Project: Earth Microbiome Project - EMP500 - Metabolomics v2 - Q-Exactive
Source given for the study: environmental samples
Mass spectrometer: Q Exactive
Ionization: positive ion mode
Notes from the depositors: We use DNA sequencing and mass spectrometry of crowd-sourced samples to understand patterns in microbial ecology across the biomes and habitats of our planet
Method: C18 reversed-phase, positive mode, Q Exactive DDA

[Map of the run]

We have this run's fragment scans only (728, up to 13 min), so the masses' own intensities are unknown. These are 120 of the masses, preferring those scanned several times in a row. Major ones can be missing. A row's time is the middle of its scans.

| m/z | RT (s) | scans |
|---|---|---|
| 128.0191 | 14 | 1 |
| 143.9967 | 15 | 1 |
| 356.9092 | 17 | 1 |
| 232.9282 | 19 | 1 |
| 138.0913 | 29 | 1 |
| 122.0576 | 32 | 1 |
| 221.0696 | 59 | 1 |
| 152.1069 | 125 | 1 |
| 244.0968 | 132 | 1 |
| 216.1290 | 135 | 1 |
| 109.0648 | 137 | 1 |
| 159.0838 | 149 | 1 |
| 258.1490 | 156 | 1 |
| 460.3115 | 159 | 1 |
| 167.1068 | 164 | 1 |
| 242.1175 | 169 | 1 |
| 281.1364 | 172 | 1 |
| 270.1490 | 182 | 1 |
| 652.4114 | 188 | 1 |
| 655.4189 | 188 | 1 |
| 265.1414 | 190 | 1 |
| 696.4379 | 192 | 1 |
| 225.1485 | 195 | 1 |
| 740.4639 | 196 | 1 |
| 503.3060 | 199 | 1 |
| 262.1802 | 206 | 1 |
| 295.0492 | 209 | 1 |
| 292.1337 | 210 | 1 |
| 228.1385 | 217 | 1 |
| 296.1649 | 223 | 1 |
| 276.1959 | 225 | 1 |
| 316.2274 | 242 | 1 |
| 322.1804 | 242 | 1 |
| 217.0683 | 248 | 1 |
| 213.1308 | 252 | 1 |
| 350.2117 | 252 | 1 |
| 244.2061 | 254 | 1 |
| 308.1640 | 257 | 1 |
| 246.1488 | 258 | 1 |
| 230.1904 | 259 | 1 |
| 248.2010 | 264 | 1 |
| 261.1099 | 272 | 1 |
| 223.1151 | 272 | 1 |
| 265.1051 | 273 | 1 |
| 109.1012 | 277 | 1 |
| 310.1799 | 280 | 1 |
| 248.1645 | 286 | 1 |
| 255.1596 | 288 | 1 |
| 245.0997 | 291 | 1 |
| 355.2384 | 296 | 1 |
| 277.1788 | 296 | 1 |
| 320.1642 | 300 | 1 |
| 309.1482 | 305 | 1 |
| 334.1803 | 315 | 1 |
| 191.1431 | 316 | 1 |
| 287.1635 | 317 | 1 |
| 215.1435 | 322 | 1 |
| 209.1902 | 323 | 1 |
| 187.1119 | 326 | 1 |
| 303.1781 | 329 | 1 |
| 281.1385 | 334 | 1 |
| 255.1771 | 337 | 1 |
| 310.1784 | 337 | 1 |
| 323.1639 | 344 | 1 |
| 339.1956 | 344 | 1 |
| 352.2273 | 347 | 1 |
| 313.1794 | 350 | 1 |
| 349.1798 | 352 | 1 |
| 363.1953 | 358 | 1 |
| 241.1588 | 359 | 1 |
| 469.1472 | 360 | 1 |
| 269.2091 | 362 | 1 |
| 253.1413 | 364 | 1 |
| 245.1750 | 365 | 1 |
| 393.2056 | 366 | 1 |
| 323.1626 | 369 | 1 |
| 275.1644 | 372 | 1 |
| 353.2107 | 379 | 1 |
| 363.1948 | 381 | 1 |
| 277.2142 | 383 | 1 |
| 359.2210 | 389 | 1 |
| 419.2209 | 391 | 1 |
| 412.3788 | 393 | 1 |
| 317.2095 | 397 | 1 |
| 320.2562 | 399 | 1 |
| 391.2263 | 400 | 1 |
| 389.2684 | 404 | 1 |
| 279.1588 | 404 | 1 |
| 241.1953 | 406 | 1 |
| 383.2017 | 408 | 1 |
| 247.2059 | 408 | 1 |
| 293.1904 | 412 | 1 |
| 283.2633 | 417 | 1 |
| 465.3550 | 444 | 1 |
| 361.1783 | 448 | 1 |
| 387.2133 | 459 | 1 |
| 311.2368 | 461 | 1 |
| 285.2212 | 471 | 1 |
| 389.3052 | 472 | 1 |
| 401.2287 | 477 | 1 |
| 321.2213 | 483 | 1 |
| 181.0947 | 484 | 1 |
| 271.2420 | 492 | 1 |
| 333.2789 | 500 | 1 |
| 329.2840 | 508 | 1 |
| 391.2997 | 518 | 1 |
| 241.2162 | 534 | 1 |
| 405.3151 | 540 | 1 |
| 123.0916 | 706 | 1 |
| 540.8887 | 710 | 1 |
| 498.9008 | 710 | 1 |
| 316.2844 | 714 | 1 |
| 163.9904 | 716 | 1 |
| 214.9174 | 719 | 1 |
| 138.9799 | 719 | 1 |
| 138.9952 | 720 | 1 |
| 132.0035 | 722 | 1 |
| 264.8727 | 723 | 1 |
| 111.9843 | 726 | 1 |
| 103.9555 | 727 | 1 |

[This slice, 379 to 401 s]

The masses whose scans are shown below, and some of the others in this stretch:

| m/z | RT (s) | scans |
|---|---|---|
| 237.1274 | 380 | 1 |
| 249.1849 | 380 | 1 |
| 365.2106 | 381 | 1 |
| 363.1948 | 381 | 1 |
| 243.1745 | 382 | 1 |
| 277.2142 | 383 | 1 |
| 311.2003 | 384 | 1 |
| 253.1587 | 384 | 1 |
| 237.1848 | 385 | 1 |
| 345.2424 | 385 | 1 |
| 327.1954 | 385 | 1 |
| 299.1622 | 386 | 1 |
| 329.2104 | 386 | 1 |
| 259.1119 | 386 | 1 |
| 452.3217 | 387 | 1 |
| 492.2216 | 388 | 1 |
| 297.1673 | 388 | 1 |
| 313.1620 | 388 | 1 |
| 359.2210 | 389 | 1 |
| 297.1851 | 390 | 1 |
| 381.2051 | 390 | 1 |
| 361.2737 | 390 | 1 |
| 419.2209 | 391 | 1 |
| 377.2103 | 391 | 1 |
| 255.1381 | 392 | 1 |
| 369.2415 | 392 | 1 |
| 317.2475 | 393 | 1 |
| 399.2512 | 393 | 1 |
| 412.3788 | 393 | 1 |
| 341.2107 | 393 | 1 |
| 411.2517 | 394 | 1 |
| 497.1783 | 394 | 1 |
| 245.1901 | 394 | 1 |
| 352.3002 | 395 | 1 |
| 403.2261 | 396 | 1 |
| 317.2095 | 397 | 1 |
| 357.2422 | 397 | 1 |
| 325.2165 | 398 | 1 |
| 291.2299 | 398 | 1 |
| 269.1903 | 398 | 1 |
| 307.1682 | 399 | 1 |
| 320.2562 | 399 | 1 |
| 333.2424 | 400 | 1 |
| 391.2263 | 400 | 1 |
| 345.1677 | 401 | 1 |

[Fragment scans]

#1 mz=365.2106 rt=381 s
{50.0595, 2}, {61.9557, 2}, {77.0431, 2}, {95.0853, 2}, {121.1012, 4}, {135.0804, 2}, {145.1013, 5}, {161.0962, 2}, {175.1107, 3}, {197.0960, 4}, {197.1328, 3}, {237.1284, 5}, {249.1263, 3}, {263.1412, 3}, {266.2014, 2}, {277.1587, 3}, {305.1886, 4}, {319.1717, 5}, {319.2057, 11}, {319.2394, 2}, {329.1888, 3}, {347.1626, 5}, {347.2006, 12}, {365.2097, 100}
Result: Ion formula C24H29O3+; adduct and structure open.
Peaks:
- 365.2097 = C24H29O3+ (precursor)
- 347.2006 = C24H27O2+ loss of H2O
- 319.2057 = C23H27O+ loss of CH2O2
- 277.1587 = C20H21O+ loss of C4H8O2
- 237.1284 = C17H17O+ loss of C7H12O2
- 197.1328 = C15H17+ loss of C9H12O3
- 197.0960 = C14H13O+ loss of C10H16O2
- 161.0962 = C11H13O+
- 145.1013 = C11H13+
- 135.0804 = C9H11O+
- 121.1012 = C9H13+
- 95.0853 = C7H11+

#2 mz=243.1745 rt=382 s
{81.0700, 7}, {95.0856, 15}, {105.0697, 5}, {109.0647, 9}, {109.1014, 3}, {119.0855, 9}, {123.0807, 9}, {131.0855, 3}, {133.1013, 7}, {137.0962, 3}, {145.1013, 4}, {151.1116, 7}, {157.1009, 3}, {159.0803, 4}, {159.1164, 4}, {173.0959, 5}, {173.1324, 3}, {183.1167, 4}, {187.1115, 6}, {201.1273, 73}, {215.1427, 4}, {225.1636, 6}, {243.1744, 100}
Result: Ion formula C17H23O+; adduct and structure open.
Peaks:
- 243.1744 = C17H23O+ (precursor)
- 225.1636 = C17H21+ loss of H2O
- 215.1427 = C15H19O+ loss of C2H4
- 201.1273 = C14H17O+ loss of C3H6
- 187.1115 = C13H15O+ loss of C4H8
- 183.1167 = C14H15+ loss of C3H8O
- 173.1324 = C13H17+ loss of C4H6O
- 173.0959 = C12H13O+ loss of C5H10
- 159.1164 = C12H15+ loss of C5H8O
- 159.0803 = C11H11O+ loss of C6H12
- 157.1009 = C12H13+ loss of C5H10O
- 151.1116 = C10H15O+ loss of C7H8
- 145.1013 = C11H13+ loss of C6H10O
- 137.0962 = C9H13O+ loss of C8H10
- 133.1013 = C10H13+ loss of C7H10O
- 131.0855 = C10H11+ loss of C7H12O
- 123.0807 = C8H11O+ loss of C9H12
- 119.0855 = C9H11+ loss of C8H12O
- 109.1014 = C8H13+ loss of C9H10O
- 109.0647 = C7H9O+ loss of C10H14
- 105.0697 = C8H9+ loss of C9H14O
- 95.0856 = C7H11+ loss of C10H12O
- 81.0700 = C6H9+ loss of C11H14O

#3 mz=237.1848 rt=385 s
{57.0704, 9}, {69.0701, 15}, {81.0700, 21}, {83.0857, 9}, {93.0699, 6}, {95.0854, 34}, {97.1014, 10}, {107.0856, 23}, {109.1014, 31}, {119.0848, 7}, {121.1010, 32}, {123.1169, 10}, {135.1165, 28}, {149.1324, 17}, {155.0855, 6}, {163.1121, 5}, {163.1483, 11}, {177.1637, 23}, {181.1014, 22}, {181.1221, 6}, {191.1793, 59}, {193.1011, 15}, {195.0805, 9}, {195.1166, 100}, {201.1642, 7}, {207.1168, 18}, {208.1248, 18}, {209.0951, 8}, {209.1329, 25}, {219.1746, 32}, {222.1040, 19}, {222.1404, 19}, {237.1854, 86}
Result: Ion C15H25O2+, likely [M+H]+ of C15H24O2; structure open.
Peaks:
- 237.1854 = C15H25O2+ (precursor)
- 219.1746 = C15H23O+ loss of H2O
- 201.1642 = C15H21+ loss of 2 H2O
- 191.1793 = C14H23+ loss of CH2O2
- 181.1221 = C11H17O2+ loss of C4H8
- 177.1637 = C13H21+ loss of C2H4O2
- 163.1483 = C12H19+ loss of C3H6O2
- 163.1121 = C11H15O+ loss of C4H10O
- 149.1324 = C11H17+ loss of C4H8O2
- 135.1165 = C10H15+ loss of C5H10O2
- 123.1169 = C9H15+ loss of C6H10O2
- 121.1010 = C9H13+ loss of C6H12O2
- 119.0848 = C9H11+ loss of C6H14O2
- 109.1014 = C8H13+ loss of C7H12O2
- 107.0856 = C8H11+ loss of C7H14O2
- 97.1014 = C7H13+ loss of C8H12O2
- 95.0854 = C7H11+ loss of C8H14O2
- 93.0699 = C7H9+ loss of C8H16O2
- 83.0857 = C6H11+ loss of C9H14O2
- 81.0700 = C6H9+ loss of C9H16O2
- 69.0701 = C5H9+ loss of C10H16O2
- 57.0704 = C4H9+ loss of C11H16O2

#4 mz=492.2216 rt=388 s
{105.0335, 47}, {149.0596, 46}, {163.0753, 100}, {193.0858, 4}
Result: Ion C25H34NO9+, likely [M+NH4]+ of C25H30O9; structure open. Likely class: Benzene and substituted derivatives.
Peaks:
- 193.0858 = C11H13O3+
- 163.0753 = C10H11O2+
- 149.0596 = C9H9O2+
- 105.0335 = C7H5O+

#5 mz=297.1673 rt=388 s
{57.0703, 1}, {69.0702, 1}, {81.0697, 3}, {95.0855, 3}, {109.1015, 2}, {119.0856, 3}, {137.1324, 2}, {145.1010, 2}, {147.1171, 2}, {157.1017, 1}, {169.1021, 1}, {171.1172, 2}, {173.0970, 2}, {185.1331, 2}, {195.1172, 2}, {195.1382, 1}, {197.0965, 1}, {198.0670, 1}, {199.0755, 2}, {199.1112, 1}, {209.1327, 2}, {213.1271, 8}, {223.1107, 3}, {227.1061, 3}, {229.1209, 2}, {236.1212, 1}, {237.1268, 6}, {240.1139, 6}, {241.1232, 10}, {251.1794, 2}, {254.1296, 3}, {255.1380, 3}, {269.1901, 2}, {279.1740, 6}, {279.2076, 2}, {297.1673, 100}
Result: Fragments with one fitting formula: 171.1172 C13H15+, 157.1017 C12H13+, 147.1171 C11H15+, 145.1010 C11H13+, 137.1324 C10H17+, 119.0856 C9H11+, 109.1015 C8H13+, 95.0855 C7H11+, 81.0697 C6H9+, 69.0702 C5H9+, 57.0703 C4H9+. Formula: undetermined. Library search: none.

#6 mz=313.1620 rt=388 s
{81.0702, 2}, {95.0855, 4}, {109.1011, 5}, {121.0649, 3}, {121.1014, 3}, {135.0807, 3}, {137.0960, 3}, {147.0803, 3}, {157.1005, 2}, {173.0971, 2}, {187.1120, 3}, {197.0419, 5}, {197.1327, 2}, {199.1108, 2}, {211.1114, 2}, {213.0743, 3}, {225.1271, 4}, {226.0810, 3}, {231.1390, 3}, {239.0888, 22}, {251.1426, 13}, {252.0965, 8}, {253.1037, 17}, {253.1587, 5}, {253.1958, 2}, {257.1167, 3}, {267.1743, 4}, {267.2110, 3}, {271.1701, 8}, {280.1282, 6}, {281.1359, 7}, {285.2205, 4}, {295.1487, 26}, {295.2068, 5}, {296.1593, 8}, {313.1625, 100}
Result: Losses from the precursor: CH4O to 281.1359. Fragments with one fitting formula: 137.0960 C9H13O+, 135.0807 C9H11O+, 121.1014 C9H13+, 121.0649 C8H9O+, 109.1011 C8H13+, 95.0855 C7H11+, 81.0702 C6H9+. Formula: undetermined. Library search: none.

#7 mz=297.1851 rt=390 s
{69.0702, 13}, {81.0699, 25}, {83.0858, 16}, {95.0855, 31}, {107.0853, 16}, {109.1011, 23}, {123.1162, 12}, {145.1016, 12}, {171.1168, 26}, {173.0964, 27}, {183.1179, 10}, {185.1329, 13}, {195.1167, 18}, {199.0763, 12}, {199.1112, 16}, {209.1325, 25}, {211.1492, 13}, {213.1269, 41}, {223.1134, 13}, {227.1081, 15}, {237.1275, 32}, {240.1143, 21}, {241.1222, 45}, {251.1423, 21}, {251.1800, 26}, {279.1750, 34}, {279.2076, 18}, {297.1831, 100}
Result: Ion formula C20H25O2+; adduct and structure open.
Peaks:
- 297.1831 = C20H25O2+ (precursor)
- 279.1750 = C20H23O+ loss of H2O
- 251.1800 = C19H23+ loss of CH2O2
- 251.1423 = C18H19O+ loss of C2H6O
- 241.1222 = C16H17O2+ loss of C4H8
- 240.1143 = C16H16O2+•
- 237.1275 = C17H17O+ loss of C3H8O
- 213.1269 = C15H17O+ loss of C5H8O
- 211.1492 = C16H19+ loss of C4H6O2
- 209.1325 = C16H17+ loss of C4H8O2
- 199.1112 = C14H15O+ loss of C6H10O
- 199.0763 = C13H11O2+ loss of C7H14
- 195.1167 = C15H15+ loss of C5H10O2
- 185.1329 = C14H17+ loss of C6H8O2
- 183.1179 = C14H15+ loss of C6H10O2
- 173.0964 = C12H13O+ loss of C8H12O
- 171.1168 = C13H15+ loss of C7H10O2
- 145.1016 = C11H13+ loss of C9H12O2
- 123.1162 = C9H15+ loss of C11H10O2
- 109.1011 = C8H13+ loss of C12H12O2
- 107.0853 = C8H11+ loss of C12H14O2
- 95.0855 = C7H11+
- 83.0858 = C6H11+
- 81.0699 = C6H9+
- 69.0702 = C5H9+

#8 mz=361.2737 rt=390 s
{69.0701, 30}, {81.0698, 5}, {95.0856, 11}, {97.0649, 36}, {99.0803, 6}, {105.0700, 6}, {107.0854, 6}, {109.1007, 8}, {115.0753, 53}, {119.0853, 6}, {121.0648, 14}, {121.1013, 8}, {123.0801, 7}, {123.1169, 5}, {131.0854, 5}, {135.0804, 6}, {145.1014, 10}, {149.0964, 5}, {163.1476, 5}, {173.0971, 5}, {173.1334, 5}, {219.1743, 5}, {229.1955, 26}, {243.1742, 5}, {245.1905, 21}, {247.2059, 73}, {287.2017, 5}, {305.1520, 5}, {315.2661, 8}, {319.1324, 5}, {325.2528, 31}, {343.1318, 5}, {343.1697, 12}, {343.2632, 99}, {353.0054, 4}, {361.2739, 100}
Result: Ion formula C23H37O3+; adduct and structure open.
Peaks:
- 361.2739 = C23H37O3+ (precursor)
- 343.2632 = C23H35O2+ loss of H2O
- 325.2528 = C23H33O+ loss of 2 H2O
- 287.2017 = C19H27O2+ loss of C4H10O
- 247.2059 = C17H27O+ loss of C6H10O2
- 245.1905 = C17H25O+ loss of C6H12O2
- 243.1742 = C17H23O+ loss of C6H14O2
- 229.1955 = C17H25+ loss of C6H12O3
- 219.1743 = C15H23O+ loss of C8H14O2
- 173.1334 = C13H17+ loss of C10H20O3
- 173.0971 = C12H13O+ loss of C11H24O2
- 163.1476 = C12H19+ loss of C11H18O3
- 149.0964 = C10H13O+
- 145.1014 = C11H13+
- 135.0804 = C9H11O+
- 131.0854 = C10H11+
- 123.1169 = C9H15+
- 123.0801 = C8H11O+
- 121.1013 = C9H13+
- 121.0648 = C8H9O+
- 119.0853 = C9H11+
- 115.0753 = C6H11O2+
- 109.1007 = C8H13+
- 107.0854 = C8H11+
- 105.0700 = C8H9+
- 99.0803 = C6H11O+
- 97.0649 = C6H9O+
- 95.0856 = C7H11+
- 81.0698 = C6H9+
- 69.0701 = C5H9+

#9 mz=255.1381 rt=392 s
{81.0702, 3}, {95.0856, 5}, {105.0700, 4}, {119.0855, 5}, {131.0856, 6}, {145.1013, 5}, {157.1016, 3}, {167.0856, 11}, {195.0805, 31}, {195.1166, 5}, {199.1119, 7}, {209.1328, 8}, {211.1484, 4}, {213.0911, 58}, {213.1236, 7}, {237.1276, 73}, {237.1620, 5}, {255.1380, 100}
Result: Ion formula C17H19O2+; adduct and structure open.
Peaks:
- 255.1380 = C17H19O2+ (precursor)
- 237.1276 = C17H17O+ loss of H2O
- 213.0911 = C14H13O2+ loss of C3H6
- 211.1484 = C16H19+ loss of CO2
- 209.1328 = C16H17+ loss of CH2O2
- 199.1119 = C14H15O+ loss of C3H4O
- 195.1166 = C15H15+ loss of C2H4O2
- 195.0805 = C14H11O+ loss of C3H8O
- 167.0856 = C13H11+ loss of C4H8O2
- 157.1016 = C12H13+ loss of C5H6O2
- 145.1013 = C11H13+ loss of C6H6O2
- 131.0856 = C10H11+ loss of C7H8O2
- 119.0855 = C9H11+ loss of C8H8O2
- 105.0700 = C8H9+ loss of C9H10O2
- 95.0856 = C7H11+ loss of C10H8O2
- 81.0702 = C6H9+ loss of C11H10O2

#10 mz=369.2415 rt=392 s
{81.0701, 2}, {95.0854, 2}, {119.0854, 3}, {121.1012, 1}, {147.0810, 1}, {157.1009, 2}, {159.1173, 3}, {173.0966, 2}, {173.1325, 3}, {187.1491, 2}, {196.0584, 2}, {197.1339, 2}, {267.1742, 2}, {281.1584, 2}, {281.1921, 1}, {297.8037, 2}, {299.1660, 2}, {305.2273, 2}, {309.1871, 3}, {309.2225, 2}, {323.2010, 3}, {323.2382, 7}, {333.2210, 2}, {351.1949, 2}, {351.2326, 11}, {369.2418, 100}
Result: Ion formula probably C24H33O3+.
Peaks:
- 369.2418 = C24H33O3+ (precursor)
- 351.2326 = C24H31O2+ loss of H2O
- 333.2210 = C24H29O+ loss of 2 H2O
- 323.2382 = C23H31O+ loss of CH2O2
- 323.2010 = C22H27O2+ loss of C2H6O
- 309.2225 = C22H29O+ loss of C2H4O2
- 305.2273 = C23H29+ loss of CH2O2 + H2O
- 267.1742 = C19H23O+ loss of C5H10O2
- 187.1491 = C14H19+ loss of C10H14O3
- 173.1325 = C13H17+ loss of C11H16O3
- 173.0966 = C12H13O+ loss of C12H20O2
- 159.1173 = C12H15+
- 157.1009 = C12H13+
- 147.0810 = C10H11O+
- 121.1012 = C9H13+
- 119.0854 = C9H11+
- 95.0854 = C7H11+
- 81.0701 = C6H9+

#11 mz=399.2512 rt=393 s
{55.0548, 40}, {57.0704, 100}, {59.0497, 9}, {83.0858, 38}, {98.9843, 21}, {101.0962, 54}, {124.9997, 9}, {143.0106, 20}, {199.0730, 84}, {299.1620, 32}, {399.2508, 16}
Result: C18H39O7P, seen as [M+H]+; assigned to Tri(butoxyethyl)phosphate, CCCCOCCOP(=O)(OCCOCCCC)OCCOCCCC. Likely class: Organic phosphoric acids and derivatives.
Structure candidates for C18H39O7P [M+H]+, most likely first:
- Tri(butoxyethyl)phosphate, CCCCOCCOP(=O)(OCCOCCCC)OCCOCCCC: 0.97
- something else: 0.03
Peaks:
- 399.2508 = C18H40O7P+ (precursor)
- 299.1620 = C12H28O6P+ (*OP(=O)(OCCOCCCC)OCCOCCCC)
- 199.0730 = C6H16O5P+
- 143.0106 = C2H8O5P+
- 124.9997 = C2H6O4P+
- 101.0962 = C6H13O+ (*CCOCCCC)
- 98.9843 = H4O4P+
- 83.0858 = C6H11+
- 59.0497 = C3H7O+
- 57.0704 = C4H9+ (*CCCC)
- 55.0548 = C4H7+

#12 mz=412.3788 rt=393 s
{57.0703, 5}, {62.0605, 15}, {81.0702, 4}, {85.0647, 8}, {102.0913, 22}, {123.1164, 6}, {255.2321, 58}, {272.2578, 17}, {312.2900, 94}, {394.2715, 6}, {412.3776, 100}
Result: Ion C25H50NO3+, likely [M+H]+ of C25H49NO3; structure open. Likely class: Fatty Acyls.
Structure candidates for C25H49NO3 [M+H]+, most likely first:
- CCCCCCCCCCCCCC(=O)OCCN1C(C)(C)CC(O)CC1(C)C (in silico): 0.18
- something else: 0.82
Peaks:
- 412.3776 = C25H50NO3+ (precursor)
- 312.2900 = C19H38NO2+ loss of C6H12O
- 272.2578 = C16H34NO2+ loss of C9H16O
- 255.2321 = C16H31O2+ loss of C9H19NO
- 123.1164 = C9H15+
- 102.0913 = C5H12NO+
- 85.0647 = C5H9O+
- 81.0702 = C6H9+
- 62.0605 = C2H8NO+
- 57.0703 = C4H9+

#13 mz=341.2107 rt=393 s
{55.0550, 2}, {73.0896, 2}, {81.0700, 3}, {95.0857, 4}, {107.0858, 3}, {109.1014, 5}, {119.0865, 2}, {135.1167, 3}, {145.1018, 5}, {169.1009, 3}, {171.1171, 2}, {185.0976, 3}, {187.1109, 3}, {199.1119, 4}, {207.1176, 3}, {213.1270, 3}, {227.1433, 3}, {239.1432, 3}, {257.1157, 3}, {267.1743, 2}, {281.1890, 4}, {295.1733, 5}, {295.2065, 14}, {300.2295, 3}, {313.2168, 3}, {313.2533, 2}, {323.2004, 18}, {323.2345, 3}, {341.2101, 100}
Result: Ion formula C22H29O3+; adduct and structure open.
Peaks:
- 341.2101 = C22H29O3+ (precursor)
- 323.2004 = C22H27O2+ loss of H2O
- 313.2168 = C21H29O2+ loss of CO
- 295.2065 = C21H27O+ loss of CH2O2
- 267.1743 = C19H23O+ loss of C3H6O2
- 239.1432 = C17H19O+ loss of C5H10O2
- 227.1433 = C16H19O+ loss of C6H10O2
- 213.1270 = C15H17O+ loss of C7H12O2
- 207.1176 = C16H15+ loss of C6H14O3
- 199.1119 = C14H15O+ loss of C8H14O2
- 187.1109 = C13H15O+ loss of C9H14O2
- 171.1171 = C13H15+ loss of C9H14O3
- 169.1009 = C13H13+ loss of C9H16O3
- 145.1018 = C11H13+ loss of C11H16O3
- 135.1167 = C10H15+
- 119.0865 = C9H11+
- 109.1014 = C8H13+
- 107.0858 = C8H11+
- 95.0857 = C7H11+
- 81.0700 = C6H9+
- 55.0550 = C4H7+

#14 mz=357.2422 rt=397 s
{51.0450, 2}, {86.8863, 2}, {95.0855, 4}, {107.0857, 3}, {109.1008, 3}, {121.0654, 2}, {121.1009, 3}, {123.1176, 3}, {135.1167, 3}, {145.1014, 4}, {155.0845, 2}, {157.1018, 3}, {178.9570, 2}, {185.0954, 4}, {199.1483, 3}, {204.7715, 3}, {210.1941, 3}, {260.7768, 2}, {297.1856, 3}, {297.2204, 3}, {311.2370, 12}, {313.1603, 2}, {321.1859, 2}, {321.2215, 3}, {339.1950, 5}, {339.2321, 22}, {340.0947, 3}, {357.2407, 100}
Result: Ion formula C23H33O3+; adduct and structure open.
Peaks:
- 357.2407 = C23H33O3+ (precursor)
- 339.2321 = C23H31O2+ loss of H2O
- 321.2215 = C23H29O+ loss of 2 H2O
- 311.2370 = C22H31O+ loss of CH2O2
- 297.2204 = C21H29O+ loss of C2H4O2
- 297.1856 = C20H25O2+ loss of C3H8O
- 199.1483 = C15H19+ loss of C8H14O3
- 185.0954 = C13H13O+ loss of C10H20O2
- 157.1018 = C12H13+
- 145.1014 = C11H13+
- 135.1167 = C10H15+
- 123.1176 = C9H15+
- 121.1009 = C9H13+
- 121.0654 = C8H9O+
- 109.1008 = C8H13+
- 107.0857 = C8H11+
- 95.0855 = C7H11+

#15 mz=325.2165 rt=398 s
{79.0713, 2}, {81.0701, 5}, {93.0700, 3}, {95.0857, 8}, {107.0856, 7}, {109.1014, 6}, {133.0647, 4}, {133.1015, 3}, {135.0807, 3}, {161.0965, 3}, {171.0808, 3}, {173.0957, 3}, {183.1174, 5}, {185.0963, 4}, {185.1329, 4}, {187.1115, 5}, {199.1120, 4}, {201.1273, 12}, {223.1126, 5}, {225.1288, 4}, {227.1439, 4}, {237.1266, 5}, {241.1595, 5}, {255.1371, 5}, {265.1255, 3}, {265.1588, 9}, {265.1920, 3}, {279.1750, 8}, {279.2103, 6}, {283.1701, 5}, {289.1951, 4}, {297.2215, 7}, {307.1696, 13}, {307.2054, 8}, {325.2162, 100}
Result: Ion formula C22H29O2+; adduct and structure open.
Peaks:
- 325.2162 = C22H29O2+ (precursor)
- 307.2054 = C22H27O+ loss of H2O
- 297.2215 = C21H29O+ loss of CO
- 289.1951 = C22H25+ loss of 2 H2O
- 283.1701 = C19H23O2+ loss of C3H6
- 279.2103 = C21H27+ loss of CH2O2
- 279.1750 = C20H23O+ loss of C2H6O
- 265.1588 = C19H21O+ loss of C3H8O
- 241.1595 = C17H21O+ loss of C5H8O
- 237.1266 = C17H17O+ loss of C5H12O
- 227.1439 = C16H19O+ loss of C6H10O
- 223.1126 = C16H15O+ loss of C6H14O
- 201.1273 = C14H17O+ loss of C8H12O
- 199.1120 = C14H15O+ loss of C8H14O
- 187.1115 = C13H15O+ loss of C9H14O
- 185.1329 = C14H17+ loss of C8H12O2
- 185.0963 = C13H13O+ loss of C9H16O
- 183.1174 = C14H15+ loss of C8H14O2
- 173.0957 = C12H13O+ loss of C10H16O
- 171.0808 = C12H11O+ loss of C10H18O
- 161.0965 = C11H13O+ loss of C11H16O
- 135.0807 = C9H11O+ loss of C13H18O
- 133.1015 = C10H13+ loss of C12H16O2
- 133.0647 = C9H9O+ loss of C13H20O
- 109.1014 = C8H13+
- 107.0856 = C8H11+
- 95.0857 = C7H11+
- 93.0700 = C7H9+
- 81.0701 = C6H9+

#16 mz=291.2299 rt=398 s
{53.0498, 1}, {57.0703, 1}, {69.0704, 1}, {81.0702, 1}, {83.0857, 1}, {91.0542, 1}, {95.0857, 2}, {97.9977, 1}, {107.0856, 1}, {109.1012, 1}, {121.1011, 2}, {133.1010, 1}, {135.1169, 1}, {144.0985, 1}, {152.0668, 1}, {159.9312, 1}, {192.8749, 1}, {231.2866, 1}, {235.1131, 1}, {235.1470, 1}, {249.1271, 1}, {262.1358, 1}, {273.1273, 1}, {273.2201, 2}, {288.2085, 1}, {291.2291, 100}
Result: Ion C17H32NaO2+, likely [M+Na]+ of C17H32O2; structure open. This ion alone may not settle the call.
Peaks:
- 291.2291 = C17H32NaO2+ (precursor)
- 135.1169 = C10H15+
- 133.1010 = C10H13+
- 121.1011 = C9H13+
- 109.1012 = C8H13+ loss of C9H19NaO2
- 107.0856 = C8H11+
- 95.0857 = C7H11+ loss of C10H21NaO2
- 91.0542 = C7H7+
- 83.0857 = C6H11+
- 81.0702 = C6H9+
- 69.0704 = C5H9+
- 57.0703 = C4H9+

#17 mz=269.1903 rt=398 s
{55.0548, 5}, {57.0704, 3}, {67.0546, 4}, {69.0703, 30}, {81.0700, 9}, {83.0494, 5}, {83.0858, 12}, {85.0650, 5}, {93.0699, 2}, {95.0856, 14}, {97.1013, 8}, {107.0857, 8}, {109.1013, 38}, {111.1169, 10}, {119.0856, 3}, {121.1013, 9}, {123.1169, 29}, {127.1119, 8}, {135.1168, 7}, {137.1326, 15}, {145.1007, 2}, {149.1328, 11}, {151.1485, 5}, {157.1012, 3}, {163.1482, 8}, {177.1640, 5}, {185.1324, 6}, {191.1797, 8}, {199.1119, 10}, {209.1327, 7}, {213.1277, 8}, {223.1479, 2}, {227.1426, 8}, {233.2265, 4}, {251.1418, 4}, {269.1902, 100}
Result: Ion formula probably C19H25O+.
Peaks:
- 269.1902 = C19H25O+ (precursor)
- 227.1426 = C16H19O+ loss of C3H6
- 223.1479 = C17H19+ loss of C2H6O
- 213.1277 = C15H17O+ loss of C4H8
- 209.1327 = C16H17+ loss of C3H8O
- 199.1119 = C14H15O+ loss of C5H10
- 185.1324 = C14H17+ loss of C5H8O
- 177.1640 = C13H21+ loss of C6H4O
- 163.1482 = C12H19+ loss of C7H6O
- 157.1012 = C12H13+ loss of C7H12O
- 151.1485 = C11H19+ loss of C8H6O
- 149.1328 = C11H17+ loss of C8H8O
- 145.1007 = C11H13+ loss of C8H12O
- 137.1326 = C10H17+ loss of C9H8O
- 135.1168 = C10H15+ loss of C9H10O
- 127.1119 = C8H15O+ loss of C11H10
- 123.1169 = C9H15+ loss of C10H10O
- 121.1013 = C9H13+ loss of C10H12O
- 119.0856 = C9H11+ loss of C10H14O
- 111.1169 = C8H15+ loss of C11H10O
- 109.1013 = C8H13+ loss of C11H12O
- 107.0857 = C8H11+ loss of C11H14O
- 97.1013 = C7H13+ loss of C12H12O
- 95.0856 = C7H11+ loss of C12H14O
- 93.0699 = C7H9+ loss of C12H16O
- 85.0650 = C5H9O+ loss of C14H16
- 83.0858 = C6H11+ loss of C13H14O
- 83.0494 = C5H7O+ loss of C14H18
- 81.0700 = C6H9+ loss of C13H16O
- 69.0703 = C5H9+
- 67.0546 = C5H7+
- 57.0704 = C4H9+
- 55.0548 = C4H7+

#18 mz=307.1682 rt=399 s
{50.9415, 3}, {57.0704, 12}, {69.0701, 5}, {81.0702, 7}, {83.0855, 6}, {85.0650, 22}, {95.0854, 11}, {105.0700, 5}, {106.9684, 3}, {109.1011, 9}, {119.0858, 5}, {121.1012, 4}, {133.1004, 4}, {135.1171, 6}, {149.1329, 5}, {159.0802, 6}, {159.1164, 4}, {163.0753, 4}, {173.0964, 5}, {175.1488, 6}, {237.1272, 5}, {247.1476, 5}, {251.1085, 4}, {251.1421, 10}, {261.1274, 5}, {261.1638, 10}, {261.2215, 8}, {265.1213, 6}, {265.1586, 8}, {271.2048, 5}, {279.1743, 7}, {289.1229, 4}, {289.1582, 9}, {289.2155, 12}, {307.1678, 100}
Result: Losses from the precursor: H2O to 289.1582, CO to 279.1743, C2H2O to 265.1586, CH2O2 to 261.1638. Fragments with one fitting formula: 159.1164 C12H15+, 149.1329 C11H17+, 135.1171 C10H15+, 121.1012 C9H13+, 119.0858 C9H11+, 109.1011 C8H13+, 105.0700 C8H9+, 95.0854 C7H11+, 85.0650 C5H9O+, 83.0855 C6H11+, 81.0702 C6H9+, 69.0701 C5H9+, 57.0704 C4H9+. Formula: undetermined. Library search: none.

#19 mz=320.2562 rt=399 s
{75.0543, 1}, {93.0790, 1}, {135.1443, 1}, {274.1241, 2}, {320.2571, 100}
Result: Ion formula C18H35NNaO2+; adduct and structure open. This ion alone may not settle the call.

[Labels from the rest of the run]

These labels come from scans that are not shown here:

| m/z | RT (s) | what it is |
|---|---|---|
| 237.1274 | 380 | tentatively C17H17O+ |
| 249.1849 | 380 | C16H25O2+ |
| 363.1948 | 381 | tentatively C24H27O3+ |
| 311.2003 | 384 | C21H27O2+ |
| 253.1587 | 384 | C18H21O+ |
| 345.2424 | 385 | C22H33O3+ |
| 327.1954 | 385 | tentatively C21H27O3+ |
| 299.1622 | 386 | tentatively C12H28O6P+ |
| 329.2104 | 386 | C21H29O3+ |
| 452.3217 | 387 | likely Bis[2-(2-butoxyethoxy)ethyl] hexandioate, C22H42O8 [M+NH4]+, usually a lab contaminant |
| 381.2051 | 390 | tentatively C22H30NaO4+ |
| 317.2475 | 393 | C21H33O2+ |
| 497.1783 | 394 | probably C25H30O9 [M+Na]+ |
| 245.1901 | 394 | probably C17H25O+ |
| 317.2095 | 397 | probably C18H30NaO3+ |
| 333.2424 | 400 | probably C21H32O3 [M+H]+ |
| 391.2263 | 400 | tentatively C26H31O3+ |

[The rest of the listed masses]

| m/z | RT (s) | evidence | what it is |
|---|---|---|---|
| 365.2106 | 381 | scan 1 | C24H29O3+ |
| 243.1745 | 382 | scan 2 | C17H23O+ |
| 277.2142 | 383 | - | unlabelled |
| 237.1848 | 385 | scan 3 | probably C15H24O2 [M+H]+ |
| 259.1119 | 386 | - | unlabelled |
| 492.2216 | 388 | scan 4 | probably C25H30O9 [M+NH4]+ |
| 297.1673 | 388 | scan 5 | unlabelled |
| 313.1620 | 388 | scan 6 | unlabelled |
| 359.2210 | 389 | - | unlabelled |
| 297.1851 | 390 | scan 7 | C20H25O2+ |
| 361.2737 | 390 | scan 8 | C23H37O3+ |
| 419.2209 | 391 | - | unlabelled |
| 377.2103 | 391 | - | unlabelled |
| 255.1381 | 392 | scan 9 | C17H19O2+ |
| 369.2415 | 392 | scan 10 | tentatively C24H33O3+ |
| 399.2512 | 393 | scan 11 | Tri(butoxyethyl)phosphate, C18H39O7P [M+H]+, usually a lab contaminant |
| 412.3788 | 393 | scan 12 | probably C25H49NO3 [M+H]+ |
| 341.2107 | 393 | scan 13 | C22H29O3+ |
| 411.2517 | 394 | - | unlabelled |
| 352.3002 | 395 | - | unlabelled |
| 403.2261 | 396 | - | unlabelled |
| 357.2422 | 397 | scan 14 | C23H33O3+ |
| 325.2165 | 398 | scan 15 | C22H29O2+ |
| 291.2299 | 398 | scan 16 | probably C17H32O2 [M+Na]+ |
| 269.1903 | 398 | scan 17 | tentatively C19H25O+ |
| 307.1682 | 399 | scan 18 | unlabelled |
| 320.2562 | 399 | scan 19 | probably C18H35NNaO2+ |
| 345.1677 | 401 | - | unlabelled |